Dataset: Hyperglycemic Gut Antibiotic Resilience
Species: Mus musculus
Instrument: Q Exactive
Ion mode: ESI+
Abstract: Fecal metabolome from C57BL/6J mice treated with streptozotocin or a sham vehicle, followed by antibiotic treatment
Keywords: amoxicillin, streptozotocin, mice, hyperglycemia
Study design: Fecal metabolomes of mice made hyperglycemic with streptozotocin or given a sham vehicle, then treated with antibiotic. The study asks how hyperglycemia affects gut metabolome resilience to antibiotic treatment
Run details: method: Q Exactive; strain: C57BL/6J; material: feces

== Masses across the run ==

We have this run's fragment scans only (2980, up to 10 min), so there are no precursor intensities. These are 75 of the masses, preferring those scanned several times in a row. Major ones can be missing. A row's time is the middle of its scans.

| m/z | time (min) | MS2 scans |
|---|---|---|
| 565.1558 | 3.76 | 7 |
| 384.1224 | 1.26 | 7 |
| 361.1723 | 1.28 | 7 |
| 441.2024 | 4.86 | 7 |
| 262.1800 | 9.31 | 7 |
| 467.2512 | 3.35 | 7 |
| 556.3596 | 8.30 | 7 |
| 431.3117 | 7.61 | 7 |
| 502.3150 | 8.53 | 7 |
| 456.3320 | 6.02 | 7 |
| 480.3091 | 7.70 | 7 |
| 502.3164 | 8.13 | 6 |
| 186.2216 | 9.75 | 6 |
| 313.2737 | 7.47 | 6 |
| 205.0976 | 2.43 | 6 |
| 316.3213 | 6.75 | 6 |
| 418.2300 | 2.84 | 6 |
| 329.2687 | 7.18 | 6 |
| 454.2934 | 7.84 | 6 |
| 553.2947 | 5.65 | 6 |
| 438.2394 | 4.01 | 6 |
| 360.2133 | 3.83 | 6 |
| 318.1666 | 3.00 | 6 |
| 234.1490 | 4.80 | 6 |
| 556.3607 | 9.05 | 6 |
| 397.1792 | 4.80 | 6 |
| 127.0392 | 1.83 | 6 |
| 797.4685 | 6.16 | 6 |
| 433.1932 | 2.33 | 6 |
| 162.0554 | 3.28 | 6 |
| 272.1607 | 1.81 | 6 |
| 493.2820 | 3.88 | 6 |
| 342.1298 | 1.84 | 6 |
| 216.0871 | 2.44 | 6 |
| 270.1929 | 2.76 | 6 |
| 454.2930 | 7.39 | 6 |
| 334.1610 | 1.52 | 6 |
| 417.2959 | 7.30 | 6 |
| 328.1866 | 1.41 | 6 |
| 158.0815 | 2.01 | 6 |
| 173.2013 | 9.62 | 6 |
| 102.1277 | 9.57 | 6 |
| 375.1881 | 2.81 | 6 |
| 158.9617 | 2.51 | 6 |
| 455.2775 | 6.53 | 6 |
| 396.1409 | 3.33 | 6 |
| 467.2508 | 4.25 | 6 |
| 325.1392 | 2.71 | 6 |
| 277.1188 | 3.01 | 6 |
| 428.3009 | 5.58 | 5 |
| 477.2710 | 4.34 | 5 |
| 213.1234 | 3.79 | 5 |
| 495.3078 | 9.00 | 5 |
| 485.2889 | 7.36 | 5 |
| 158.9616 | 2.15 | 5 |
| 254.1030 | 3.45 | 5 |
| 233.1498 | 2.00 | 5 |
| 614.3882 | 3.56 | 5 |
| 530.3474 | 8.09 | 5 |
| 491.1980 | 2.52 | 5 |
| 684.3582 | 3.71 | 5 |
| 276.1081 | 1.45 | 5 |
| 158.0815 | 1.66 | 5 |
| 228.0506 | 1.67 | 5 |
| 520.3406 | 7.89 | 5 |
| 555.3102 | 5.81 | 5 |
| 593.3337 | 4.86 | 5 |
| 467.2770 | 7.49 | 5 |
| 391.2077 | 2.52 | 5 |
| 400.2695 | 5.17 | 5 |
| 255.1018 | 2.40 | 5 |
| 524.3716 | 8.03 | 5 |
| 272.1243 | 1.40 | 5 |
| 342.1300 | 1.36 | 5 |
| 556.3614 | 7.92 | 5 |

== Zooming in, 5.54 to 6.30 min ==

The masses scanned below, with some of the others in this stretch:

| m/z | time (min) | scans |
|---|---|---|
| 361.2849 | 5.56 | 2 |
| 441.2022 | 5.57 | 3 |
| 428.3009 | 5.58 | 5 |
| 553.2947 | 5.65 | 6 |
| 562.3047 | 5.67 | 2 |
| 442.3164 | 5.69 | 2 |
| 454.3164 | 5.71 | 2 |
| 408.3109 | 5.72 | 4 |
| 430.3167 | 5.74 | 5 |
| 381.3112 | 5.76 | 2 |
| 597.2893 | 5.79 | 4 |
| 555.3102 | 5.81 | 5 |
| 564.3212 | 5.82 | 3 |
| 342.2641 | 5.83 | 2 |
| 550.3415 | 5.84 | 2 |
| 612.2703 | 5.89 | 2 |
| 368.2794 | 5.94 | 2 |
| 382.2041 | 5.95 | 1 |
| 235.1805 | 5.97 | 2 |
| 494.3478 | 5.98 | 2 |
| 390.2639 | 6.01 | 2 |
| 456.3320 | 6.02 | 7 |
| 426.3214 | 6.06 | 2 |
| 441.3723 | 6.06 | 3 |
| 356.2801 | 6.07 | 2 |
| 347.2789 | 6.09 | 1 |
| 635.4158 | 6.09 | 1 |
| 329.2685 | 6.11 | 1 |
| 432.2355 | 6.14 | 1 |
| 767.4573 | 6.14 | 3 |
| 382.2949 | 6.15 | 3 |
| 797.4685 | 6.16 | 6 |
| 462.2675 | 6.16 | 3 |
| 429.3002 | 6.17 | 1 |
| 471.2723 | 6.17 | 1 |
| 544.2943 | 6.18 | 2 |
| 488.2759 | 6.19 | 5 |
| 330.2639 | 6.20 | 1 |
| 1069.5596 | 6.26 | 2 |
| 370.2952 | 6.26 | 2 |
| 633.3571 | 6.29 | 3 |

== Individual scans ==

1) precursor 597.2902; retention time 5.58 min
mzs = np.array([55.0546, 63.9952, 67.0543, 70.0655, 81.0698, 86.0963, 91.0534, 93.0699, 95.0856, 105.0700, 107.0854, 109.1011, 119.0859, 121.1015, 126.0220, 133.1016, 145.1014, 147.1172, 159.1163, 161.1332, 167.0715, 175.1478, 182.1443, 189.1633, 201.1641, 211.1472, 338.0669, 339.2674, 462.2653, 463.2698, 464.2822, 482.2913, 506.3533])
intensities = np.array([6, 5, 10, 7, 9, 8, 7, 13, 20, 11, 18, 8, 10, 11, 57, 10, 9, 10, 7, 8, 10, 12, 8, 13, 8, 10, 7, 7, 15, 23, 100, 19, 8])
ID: Ion formula C26H49N2O9S2+; adduct and structure open. Likely class: Steroids and steroid derivatives.
Assigned peaks: 55.0546: C4H7+ | 67.0543: C5H7+ | 70.0655: C4H8N+ | 81.0698: C6H9+ | 86.0963: C5H12N+ | 91.0534: C7H7+ | 93.0699: C7H9+ | 95.0856: C7H11+ | 105.0700: C8H9+ | 107.0854: C8H11+ | 109.1011: C8H13+ | 119.0859: C9H11+ | 121.1015: C9H13+ | 126.0220: C2H8NO3S+ | 133.1016: C10H13+ | 145.1014: C11H13+ | 147.1172: C11H15+ | 159.1163: C12H15+ | 161.1332: C12H17+ | 175.1478: C13H19+ | 189.1633: C14H21+ | 201.1641: C15H21+ | 211.1472: C16H19+ | 339.2674: C24H35O+

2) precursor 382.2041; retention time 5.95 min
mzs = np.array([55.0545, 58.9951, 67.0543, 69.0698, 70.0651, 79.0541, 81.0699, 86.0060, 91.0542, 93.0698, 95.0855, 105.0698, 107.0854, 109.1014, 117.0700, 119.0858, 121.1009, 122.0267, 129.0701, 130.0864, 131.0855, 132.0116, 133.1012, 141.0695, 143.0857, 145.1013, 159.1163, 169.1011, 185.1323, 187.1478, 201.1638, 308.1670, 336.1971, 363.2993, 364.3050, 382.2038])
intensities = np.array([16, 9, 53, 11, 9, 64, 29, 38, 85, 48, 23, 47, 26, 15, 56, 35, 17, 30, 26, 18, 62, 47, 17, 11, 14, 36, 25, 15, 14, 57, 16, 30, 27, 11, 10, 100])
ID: Ion C20H32NO4S+, likely [M+H]+ of C20H31NO4S; structure open. Likely class: Carboxylic acids and derivatives.
Assigned peaks: 55.0545: C4H7+ | 58.9951: C2H3S+ | 67.0543: C5H7+ | 69.0698: C5H9+ | 70.0651: C4H8N+ | 79.0541: C6H7+ | 81.0699: C6H9+ | 86.0060: C3H4NS+ | 91.0542: C7H7+ | 93.0698: C7H9+ | 95.0855: C7H11+ | 105.0698: C8H9+ | 107.0854: C8H11+ | 109.1014: C8H13+ | 117.0700: C9H9+ | 119.0858: C9H11+ | 121.1009: C9H13+ | 122.0267: C3H8NO2S+ | 129.0701: C10H9+ | 130.0864: C6H12NO2+ | 131.0855: C10H11+ | 132.0116: C4H6NO2S+ | 133.1012: C10H13+ | 141.0695: C11H9+ | 143.0857: C11H11+ | 145.1013: C11H13+ | 159.1163: C12H15+ | 169.1011: C13H13+ | 185.1323: C14H17+ | 187.1478: C14H19+ | 201.1638: C15H21+ | 308.1670: C17H26NO2S+ | 382.2038: precursor

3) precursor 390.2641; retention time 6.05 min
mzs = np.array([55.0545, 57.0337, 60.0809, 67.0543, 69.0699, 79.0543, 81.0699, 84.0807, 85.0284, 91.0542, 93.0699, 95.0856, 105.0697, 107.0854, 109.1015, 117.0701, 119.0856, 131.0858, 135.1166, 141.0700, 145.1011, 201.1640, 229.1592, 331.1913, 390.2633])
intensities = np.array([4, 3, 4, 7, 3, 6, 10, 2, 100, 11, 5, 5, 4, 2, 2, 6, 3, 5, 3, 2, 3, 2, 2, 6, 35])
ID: Ion formula C23H36NO4+; adduct and structure open. Likely class: Fatty Acyls.
Assigned peaks: 55.0545: C4H7+ | 60.0809: C3H10N+ | 67.0543: C5H7+ | 79.0543: C6H7+ | 81.0699: C6H9+ | 85.0284: C4H5O2+ | 91.0542: C7H7+ | 93.0699: C7H9+ | 95.0856: C7H11+ | 117.0701: C9H9+ | 131.0858: C10H11+ | 331.1913: C20H27O4+ | 390.2633: precursor

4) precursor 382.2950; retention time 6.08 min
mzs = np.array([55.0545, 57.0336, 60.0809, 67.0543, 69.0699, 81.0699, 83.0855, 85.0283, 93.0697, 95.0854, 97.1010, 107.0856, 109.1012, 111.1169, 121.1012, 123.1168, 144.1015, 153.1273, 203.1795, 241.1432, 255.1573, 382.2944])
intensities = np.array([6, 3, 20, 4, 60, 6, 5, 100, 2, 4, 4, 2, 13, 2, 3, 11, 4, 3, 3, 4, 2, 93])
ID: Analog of CAR 18:2; mass difference -42.0470, -C3H6. So [M+H]+ of C22H39NO4. Probably C3H6 fewer (shorter chain); the site is not known. The scaffold is a hypothesis.
Assigned peaks: 55.0545: C4H7+ | 57.0336: C3H5O+ | 60.0809: C3H10N+ | 67.0543: C5H7+ | 69.0699: C5H9+ | 81.0699: C6H9+ | 83.0855: C6H11+ | 85.0283: C4H5O2+ | 95.0854: C7H11+ | 97.1010: C7H13+ | 109.1012: C8H13+ | 111.1169: C8H15+ | 121.1012: C9H13+ | 123.1168: C9H15+ | 144.1015: C7H14NO2+ | 203.1795: C15H23+ | 382.2944: precursor

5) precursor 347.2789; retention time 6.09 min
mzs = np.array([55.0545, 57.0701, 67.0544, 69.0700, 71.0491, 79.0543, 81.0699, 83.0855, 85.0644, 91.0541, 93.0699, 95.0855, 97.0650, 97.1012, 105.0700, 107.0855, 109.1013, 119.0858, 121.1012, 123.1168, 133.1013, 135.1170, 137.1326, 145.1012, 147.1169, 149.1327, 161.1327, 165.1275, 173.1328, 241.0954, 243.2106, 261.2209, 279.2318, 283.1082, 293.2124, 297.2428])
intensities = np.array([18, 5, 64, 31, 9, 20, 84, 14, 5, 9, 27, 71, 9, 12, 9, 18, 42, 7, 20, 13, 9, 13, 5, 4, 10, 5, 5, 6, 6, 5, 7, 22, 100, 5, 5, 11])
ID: Ion C19H39O5+, likely [M+H]+ of C19H38O5; structure open. Likely class: Fatty Acyls.
Assigned peaks: 55.0545: C4H7+ | 57.0701: C4H9+ | 67.0544: C5H7+ | 69.0700: C5H9+ | 71.0491: C4H7O+ | 79.0543: C6H7+ | 81.0699: C6H9+ | 83.0855: C6H11+ | 85.0644: C5H9O+ | 91.0541: C7H7+ | 93.0699: C7H9+ | 95.0855: C7H11+ | 97.0650: C6H9O+ | 97.1012: C7H13+ | 105.0700: C8H9+ | 107.0855: C8H11+ | 109.1013: C8H13+ | 119.0858: C9H11+ | 121.1012: C9H13+ | 123.1168: C9H15+ | 133.1013: C10H13+ | 135.1170: C10H15+ | 137.1326: C10H17+ | 145.1012: C11H13+ | 147.1169: C11H15+ | 149.1327: C11H17+ | 161.1327: C12H17+ | 165.1275: C11H17O+ | 173.1328: C13H17+ | 243.2106: C18H27+ | 261.2209: C18H29O+ | 279.2318: C18H31O2+ | 297.2428: C18H33O3+

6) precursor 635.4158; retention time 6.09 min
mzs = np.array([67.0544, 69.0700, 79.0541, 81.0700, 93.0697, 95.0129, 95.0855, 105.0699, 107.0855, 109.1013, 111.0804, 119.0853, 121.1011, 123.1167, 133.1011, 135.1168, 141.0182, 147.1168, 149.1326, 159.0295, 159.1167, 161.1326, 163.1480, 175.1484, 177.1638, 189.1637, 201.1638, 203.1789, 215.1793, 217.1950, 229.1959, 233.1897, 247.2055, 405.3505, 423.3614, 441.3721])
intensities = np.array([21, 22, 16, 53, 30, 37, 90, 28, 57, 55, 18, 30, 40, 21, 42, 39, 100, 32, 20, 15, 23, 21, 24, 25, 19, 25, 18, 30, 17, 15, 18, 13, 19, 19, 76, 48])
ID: Ion C36H59O9+, likely [M+H]+ of C36H58O9; structure open.
Candidates for C36H58O9 [M+H]+, with the chance of each: soyasapogenol B 3-O-beta-glucuronide, CC1(C)CC(O)C2(C)CCC3(C)C(=CCC4C5(C)CCC(OC6OC(C(=O)O)C(O)C(O)C6O)C(C)(CO)C5CCC43C)C2C1, p=0.17 | not listed, p=0.83
Assigned peaks: 67.0544: C5H7+ | 69.0700: C5H9+ | 79.0541: C6H7+ | 81.0700: C6H9+ | 93.0697: C7H9+ | 95.0129: C5H3O2+ | 95.0855: C7H11+ | 105.0699: C8H9+ | 107.0855: C8H11+ | 109.1013: C8H13+ | 111.0804: C7H11O+ | 119.0853: C9H11+ | 121.1011: C9H13+ | 123.1167: C9H15+ | 133.1011: C10H13+ | 135.1168: C10H15+ | 141.0182: C6H5O4+ | 147.1168: C11H15+ | 149.1326: C11H17+ | 159.0295: C6H7O5+ | 159.1167: C12H15+ | 161.1326: C12H17+ | 163.1480: C12H19+ | 175.1484: C13H19+ | 177.1638: C13H21+ | 189.1637: C14H21+ | 201.1638: C15H21+ | 203.1789: C15H23+ | 215.1793: C16H23+ | 217.1950: C16H25+ | 229.1959: C17H25+ | 233.1897: C16H25O+ | 247.2055: C17H27O+ | 405.3505: C30H45+ | 423.3614: C30H47O+ | 441.3721: C30H49O2+

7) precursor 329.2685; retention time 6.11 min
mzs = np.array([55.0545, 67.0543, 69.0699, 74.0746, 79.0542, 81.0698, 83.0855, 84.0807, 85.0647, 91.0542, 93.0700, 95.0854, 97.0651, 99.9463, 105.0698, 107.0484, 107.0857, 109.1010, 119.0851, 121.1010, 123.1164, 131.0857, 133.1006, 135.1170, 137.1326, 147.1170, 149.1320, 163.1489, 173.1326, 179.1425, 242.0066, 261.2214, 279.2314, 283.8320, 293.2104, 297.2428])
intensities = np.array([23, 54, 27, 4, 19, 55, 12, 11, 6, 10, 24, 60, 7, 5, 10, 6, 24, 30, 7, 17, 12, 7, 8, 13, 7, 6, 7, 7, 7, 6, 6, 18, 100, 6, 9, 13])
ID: Elutes with scan 5, and the two masses fit one molecule, C19H38O5, as [M+H]+ there and [M+H-H2O]+ here. Going by this scan only: Mass differences fit CH4O to 297.2428. By mass alone: 137.1326 C10H17+, 123.1164 C9H15+, 121.1010 C9H13+, 119.0851 C9H11+, 109.1010 C8H13+, 107.0857 C8H11+, 105.0698 C8H9+, 97.0651 C6H9O+, 95.0854 C7H11+, 93.0700 C7H9+, 91.0542 C7H7+, 85.0647 C5H9O+, 84.0807 C5H10N+, 83.0855 C6H11+, 81.0698 C6H9+, 79.0542 C6H7+, 69.0699 C5H9+, 67.0543 C5H7+, 55.0545 C4H7+. No confident formula. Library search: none.

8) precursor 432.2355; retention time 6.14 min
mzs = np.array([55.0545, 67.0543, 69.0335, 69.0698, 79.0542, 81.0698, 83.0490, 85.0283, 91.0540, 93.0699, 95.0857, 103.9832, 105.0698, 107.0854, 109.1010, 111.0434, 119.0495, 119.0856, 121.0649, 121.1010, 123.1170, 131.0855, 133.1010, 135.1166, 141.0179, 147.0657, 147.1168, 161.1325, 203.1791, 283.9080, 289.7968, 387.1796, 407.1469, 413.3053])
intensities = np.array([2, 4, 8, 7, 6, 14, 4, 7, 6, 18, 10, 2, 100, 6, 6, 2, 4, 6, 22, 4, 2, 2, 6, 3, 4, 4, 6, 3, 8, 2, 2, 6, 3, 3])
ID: By mass alone: 147.1168 C11H15+, 133.1010 C10H13+, 121.0649 C8H9O+, 119.0856 C9H11+, 109.1010 C8H13+, 107.0854 C8H11+, 105.0698 C8H9+, 95.0857 C7H11+, 93.0699 C7H9+, 91.0540 C7H7+, 85.0283 C4H5O2+, 81.0698 C6H9+, 79.0542 C6H7+, 69.0698 C5H9+, 69.0335 C4H5O+. Candidate ion formulas, none certain: C19H34N3O8+ 0.11. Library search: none.

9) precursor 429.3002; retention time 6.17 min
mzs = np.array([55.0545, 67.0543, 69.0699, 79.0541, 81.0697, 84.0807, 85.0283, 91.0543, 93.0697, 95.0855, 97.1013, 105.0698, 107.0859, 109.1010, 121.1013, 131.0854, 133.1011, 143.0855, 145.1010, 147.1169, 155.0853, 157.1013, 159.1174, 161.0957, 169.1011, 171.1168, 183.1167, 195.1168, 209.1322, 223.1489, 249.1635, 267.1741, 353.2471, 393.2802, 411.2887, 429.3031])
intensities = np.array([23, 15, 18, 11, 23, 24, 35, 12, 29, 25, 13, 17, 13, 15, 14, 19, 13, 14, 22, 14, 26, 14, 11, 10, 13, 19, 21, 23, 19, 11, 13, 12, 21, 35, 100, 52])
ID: Mass differences fit H2O to 411.2887. By mass alone: 171.1168 C13H15+, 169.1011 C13H13+, 159.1174 C12H15+, 157.1013 C12H13+, 155.0853 C12H11+, 147.1169 C11H15+, 145.1010 C11H13+, 143.0855 C11H11+, 133.1011 C10H13+, 131.0854 C10H11+, 121.1013 C9H13+, 109.1010 C8H13+, 107.0859 C8H11+, 105.0698 C8H9+, 97.1013 C7H13+, 95.0855 C7H11+, 93.0697 C7H9+, 91.0543 C7H7+, 85.0283 C4H5O2+, 84.0807 C5H10N+, 81.0697 C6H9+, 79.0541 C6H7+, 69.0699 C5H9+, 67.0543 C5H7+, 55.0545 C4H7+. Possible markers: 84.0807 (lysine or pipecolate immonium). No confident formula. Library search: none.

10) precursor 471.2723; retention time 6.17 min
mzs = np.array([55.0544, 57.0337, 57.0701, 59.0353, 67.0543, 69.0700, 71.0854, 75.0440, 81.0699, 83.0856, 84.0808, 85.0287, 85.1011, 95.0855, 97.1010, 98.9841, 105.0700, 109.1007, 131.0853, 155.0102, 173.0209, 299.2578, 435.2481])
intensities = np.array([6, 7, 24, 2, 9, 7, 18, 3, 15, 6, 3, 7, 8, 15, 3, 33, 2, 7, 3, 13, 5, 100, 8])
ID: [M+H]+ of LPG 15:0, C21H43O9P.
Assigned peaks: 55.0544: C4H7+ | 57.0337: C3H5O+ | 57.0701: C4H9+ | 67.0543: C5H7+ | 69.0700: C5H9+ | 71.0854: C5H11+ | 81.0699: C6H9+ | 83.0856: C6H11+ | 85.0287: C4H5O2+ | 85.1011: C6H13+ | 95.0855: C7H11+ | 98.9841: H4O4P+ | 109.1007: C8H13+ | 155.0102: C3H8O5P+ | 173.0209: C3H10O6P+ | 299.2578: C18H35O3+

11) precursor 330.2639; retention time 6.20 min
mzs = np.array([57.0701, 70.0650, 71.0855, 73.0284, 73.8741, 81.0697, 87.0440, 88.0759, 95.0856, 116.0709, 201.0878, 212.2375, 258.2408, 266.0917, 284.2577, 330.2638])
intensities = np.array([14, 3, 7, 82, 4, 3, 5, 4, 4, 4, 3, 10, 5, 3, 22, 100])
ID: Ion formula C18H36NO4+; adduct and structure open.
Assigned peaks: 57.0701: C4H9+ | 71.0855: C5H11+ | 73.0284: C3H5O2+ | 81.0697: C6H9+ | 87.0440: C4H7O2+ | 88.0759: C4H10NO+ | 95.0856: C7H11+ | 116.0709: C5H10NO2+ | 212.2375: C14H30N+ | 284.2577: C17H34NO2+ | 330.2638: precursor

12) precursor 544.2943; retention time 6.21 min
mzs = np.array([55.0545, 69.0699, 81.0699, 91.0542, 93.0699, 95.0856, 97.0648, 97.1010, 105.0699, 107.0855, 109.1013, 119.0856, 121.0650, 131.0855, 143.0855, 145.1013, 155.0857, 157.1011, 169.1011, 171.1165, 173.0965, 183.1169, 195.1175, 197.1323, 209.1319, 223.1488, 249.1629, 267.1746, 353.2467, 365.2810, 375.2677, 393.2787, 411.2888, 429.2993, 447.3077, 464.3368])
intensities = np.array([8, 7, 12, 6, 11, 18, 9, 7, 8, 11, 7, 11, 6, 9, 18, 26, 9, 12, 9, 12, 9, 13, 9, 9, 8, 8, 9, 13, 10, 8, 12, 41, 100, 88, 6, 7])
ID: Ion C27H46NO8S+, likely [M+NH4]+ of C27H42O8S; structure open.

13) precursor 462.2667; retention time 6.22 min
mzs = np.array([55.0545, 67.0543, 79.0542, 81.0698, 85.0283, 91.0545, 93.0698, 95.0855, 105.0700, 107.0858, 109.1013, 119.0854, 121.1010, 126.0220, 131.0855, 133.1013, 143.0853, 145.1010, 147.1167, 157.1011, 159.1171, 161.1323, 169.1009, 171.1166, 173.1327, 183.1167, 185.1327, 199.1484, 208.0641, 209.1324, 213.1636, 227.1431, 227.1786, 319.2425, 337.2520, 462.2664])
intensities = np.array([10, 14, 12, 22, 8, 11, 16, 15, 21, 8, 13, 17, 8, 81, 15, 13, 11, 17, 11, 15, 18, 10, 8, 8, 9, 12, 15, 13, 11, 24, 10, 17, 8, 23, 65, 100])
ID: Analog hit: Taurocholic acid | CC(CCC(O)=NCCS(=O)(=O)O)C1CCC2C3C(O)CC4CC(O)CCC4(C)C3CC(O)C12C | [M+H-2H2O]+ | delta -18.0106 | -H2O. Ion formula C26H40NO4S+. The formula is firmer than the structure.
Assigned peaks: 55.0545: C4H7+ | 67.0543: C5H7+ | 79.0542: C6H7+ | 81.0698: C6H9+ | 91.0545: C7H7+ | 93.0698: C7H9+ | 95.0855: C7H11+ | 105.0700: C8H9+ | 107.0858: C8H11+ | 109.1013: C8H13+ | 119.0854: C9H11+ | 121.1010: C9H13+ | 126.0220: C2H8NO3S+ | 131.0855: C10H11+ | 133.1013: C10H13+ | 143.0853: C11H11+ | 145.1010: C11H13+ | 147.1167: C11H15+ | 157.1011: C12H13+ | 159.1171: C12H15+ | 161.1323: C12H17+ | 169.1009: C13H13+ | 171.1166: C13H15+ | 173.1327: C13H17+ | 183.1167: C14H15+ | 185.1327: C14H17+ | 199.1484: C15H19+ | 208.0641: C7H14NO4S+ | 209.1324: C16H17+ | 213.1636: C16H21+ | 227.1786: C17H23+ | 319.2425: C24H31+ | 337.2520: C24H33O+ | 462.2664: precursor

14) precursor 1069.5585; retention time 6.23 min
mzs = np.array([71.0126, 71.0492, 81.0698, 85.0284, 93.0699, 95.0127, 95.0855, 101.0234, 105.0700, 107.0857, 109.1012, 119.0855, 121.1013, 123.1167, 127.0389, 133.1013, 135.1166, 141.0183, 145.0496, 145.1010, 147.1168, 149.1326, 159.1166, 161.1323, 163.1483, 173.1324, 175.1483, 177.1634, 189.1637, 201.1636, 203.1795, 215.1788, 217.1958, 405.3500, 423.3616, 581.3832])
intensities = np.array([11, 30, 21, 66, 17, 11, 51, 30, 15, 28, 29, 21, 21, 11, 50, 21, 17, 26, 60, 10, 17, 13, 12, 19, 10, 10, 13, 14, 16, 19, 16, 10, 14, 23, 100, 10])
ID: Soyasaponin bg, CC1=C(O)C(=O)CC(OC2CC(C)(C)CC3C4=CCC5C6(C)CCC(OC7OC(C(=O)O)C(O)C(O)C7OC7OC(CO)C(O)C(O)C7OC7OC(C)C(O)C(O)C7O)C(C)(CO)C6CCC5(C)C4(C)CCC23C)O1 or a close isomer (C54H84O21, [M+H]+).
Candidates, with the chance of each: Soyasaponin bg, CC1=C(O)C(=O)CC(OC2CC(C)(C)CC3C4=CCC5C6(C)CCC(OC7OC(C(=O)O)C(O)C(O)C7OC7OC(CO)C(O)C(O)C7OC7OC(C)C(O)C(O)C7O)C(C)(CO)C6CCC5(C)C4(C)CCC23C)O1 as [M+H]+, p=0.22 | Primulic acid, CC1OC(OC2C(OC3CCC4(C)C(CCC5(C)C4CC=C4C6CC(C)(C)CCC6(CO)C(O)CC45C)C3(C)C)OC(C(=O)O)C(OC3OC(COC4OC(CO)C(O)C(O)C4O)C(O)C(O)C3O)C2O)C(O)C(O)C1O as [M+H-2H2O]+, p=0.03 | not listed, p=0.75
Assigned peaks: 71.0126: C3H3O2+ | 71.0492: C4H7O+ | 81.0698: C6H9+ | 85.0284: C4H5O2+ | 93.0699: C7H9+ | 95.0127: C5H3O2+ | 95.0855: C7H11+ | 101.0234: C4H5O3+ | 105.0700: C8H9+ | 107.0857: C8H11+ | 109.1012: C8H13+ | 119.0855: C9H11+ | 121.1013: C9H13+ | 123.1167: C9H15+ | 127.0389: C6H7O3+ | 133.1013: C10H13+ | 135.1166: C10H15+ | 141.0183: C6H5O4+ | 145.0496: C6H9O4+ | 145.1010: C11H13+ | 147.1168: C11H15+ | 149.1326: C11H17+ | 159.1166: C12H15+ | 161.1323: C12H17+ | 163.1483: C12H19+ | 173.1324: C13H17+ | 175.1483: C13H19+ | 177.1634: C13H21+ | 189.1637: C14H21+ | 201.1636: C15H21+ | 203.1795: C15H23+ | 215.1788: C16H23+ | 217.1958: C16H25+ | 405.3500: C30H45+ | 423.3616: C30H47O+

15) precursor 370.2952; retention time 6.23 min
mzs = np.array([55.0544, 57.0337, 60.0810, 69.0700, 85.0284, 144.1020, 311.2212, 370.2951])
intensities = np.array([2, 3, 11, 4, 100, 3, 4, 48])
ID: Level 3: CAR 14:1 | C21H39NO4 | [M+H]+.
Assigned peaks: 60.0810: C3H10N+ | 85.0284: C4H5O2+ | 370.2951: precursor

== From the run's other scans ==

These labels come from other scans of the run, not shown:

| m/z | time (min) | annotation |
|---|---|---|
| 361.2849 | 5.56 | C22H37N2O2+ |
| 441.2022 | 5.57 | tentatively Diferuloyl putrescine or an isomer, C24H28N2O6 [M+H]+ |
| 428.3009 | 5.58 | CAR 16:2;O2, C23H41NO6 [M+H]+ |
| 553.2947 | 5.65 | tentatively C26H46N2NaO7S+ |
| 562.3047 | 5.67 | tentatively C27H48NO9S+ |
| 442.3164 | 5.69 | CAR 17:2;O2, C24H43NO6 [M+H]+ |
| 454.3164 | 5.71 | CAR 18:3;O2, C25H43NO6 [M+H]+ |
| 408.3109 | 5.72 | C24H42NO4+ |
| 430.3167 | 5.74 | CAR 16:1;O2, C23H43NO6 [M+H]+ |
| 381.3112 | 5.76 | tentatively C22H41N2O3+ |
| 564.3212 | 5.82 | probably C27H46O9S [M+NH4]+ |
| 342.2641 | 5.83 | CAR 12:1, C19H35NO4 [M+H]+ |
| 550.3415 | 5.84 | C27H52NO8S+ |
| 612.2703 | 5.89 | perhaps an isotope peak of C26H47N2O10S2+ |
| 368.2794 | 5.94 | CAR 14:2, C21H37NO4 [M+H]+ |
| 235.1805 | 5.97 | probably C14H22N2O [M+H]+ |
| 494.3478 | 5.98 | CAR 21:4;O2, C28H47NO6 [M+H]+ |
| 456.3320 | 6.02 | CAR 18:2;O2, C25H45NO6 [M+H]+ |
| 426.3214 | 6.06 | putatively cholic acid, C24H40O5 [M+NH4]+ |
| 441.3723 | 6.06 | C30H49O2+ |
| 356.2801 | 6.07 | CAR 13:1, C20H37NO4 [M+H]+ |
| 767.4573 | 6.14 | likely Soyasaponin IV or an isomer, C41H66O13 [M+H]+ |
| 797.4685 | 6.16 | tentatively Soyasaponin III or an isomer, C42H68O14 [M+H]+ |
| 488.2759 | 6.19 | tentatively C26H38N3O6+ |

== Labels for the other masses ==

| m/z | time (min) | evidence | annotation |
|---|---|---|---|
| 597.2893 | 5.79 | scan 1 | C26H49N2O9S2+ |
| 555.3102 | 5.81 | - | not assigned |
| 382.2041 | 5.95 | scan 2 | probably C20H31NO4S [M+H]+ |
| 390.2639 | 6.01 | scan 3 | C23H36NO4+ |
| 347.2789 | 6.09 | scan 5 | probably C19H38O5 [M+H]+ |
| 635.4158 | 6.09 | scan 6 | probably C36H58O9 [M+H]+ |
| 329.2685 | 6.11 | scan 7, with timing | probably [M+H-H2O]+ of the molecule that gives 347.2789 (C19H38O5) |
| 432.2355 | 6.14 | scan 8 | not assigned |
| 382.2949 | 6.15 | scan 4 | probably C22H39NO4 [M+H]+ |
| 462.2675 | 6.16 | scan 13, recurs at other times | C26H40NO4S+ (perhaps background, or a peak's tail) |
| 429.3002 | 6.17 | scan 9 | not assigned |
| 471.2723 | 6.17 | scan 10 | LPG 15:0, C21H43O9P [M+H]+ |
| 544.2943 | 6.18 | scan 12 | probably C27H42O8S [M+NH4]+ |
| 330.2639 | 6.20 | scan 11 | C18H36NO4+ |
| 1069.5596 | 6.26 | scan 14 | Soyasaponin bg or an isomer, C54H84O21 [M+H]+ |
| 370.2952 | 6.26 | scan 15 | CAR 14:1, C21H39NO4 [M+H]+ |
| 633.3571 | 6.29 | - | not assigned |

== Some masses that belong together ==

- At 6.09 min, 2 masses probably come from one molecule, C19H38O5: 347.2789 [M+H]+ and 329.2685 [M+H-H2O]+.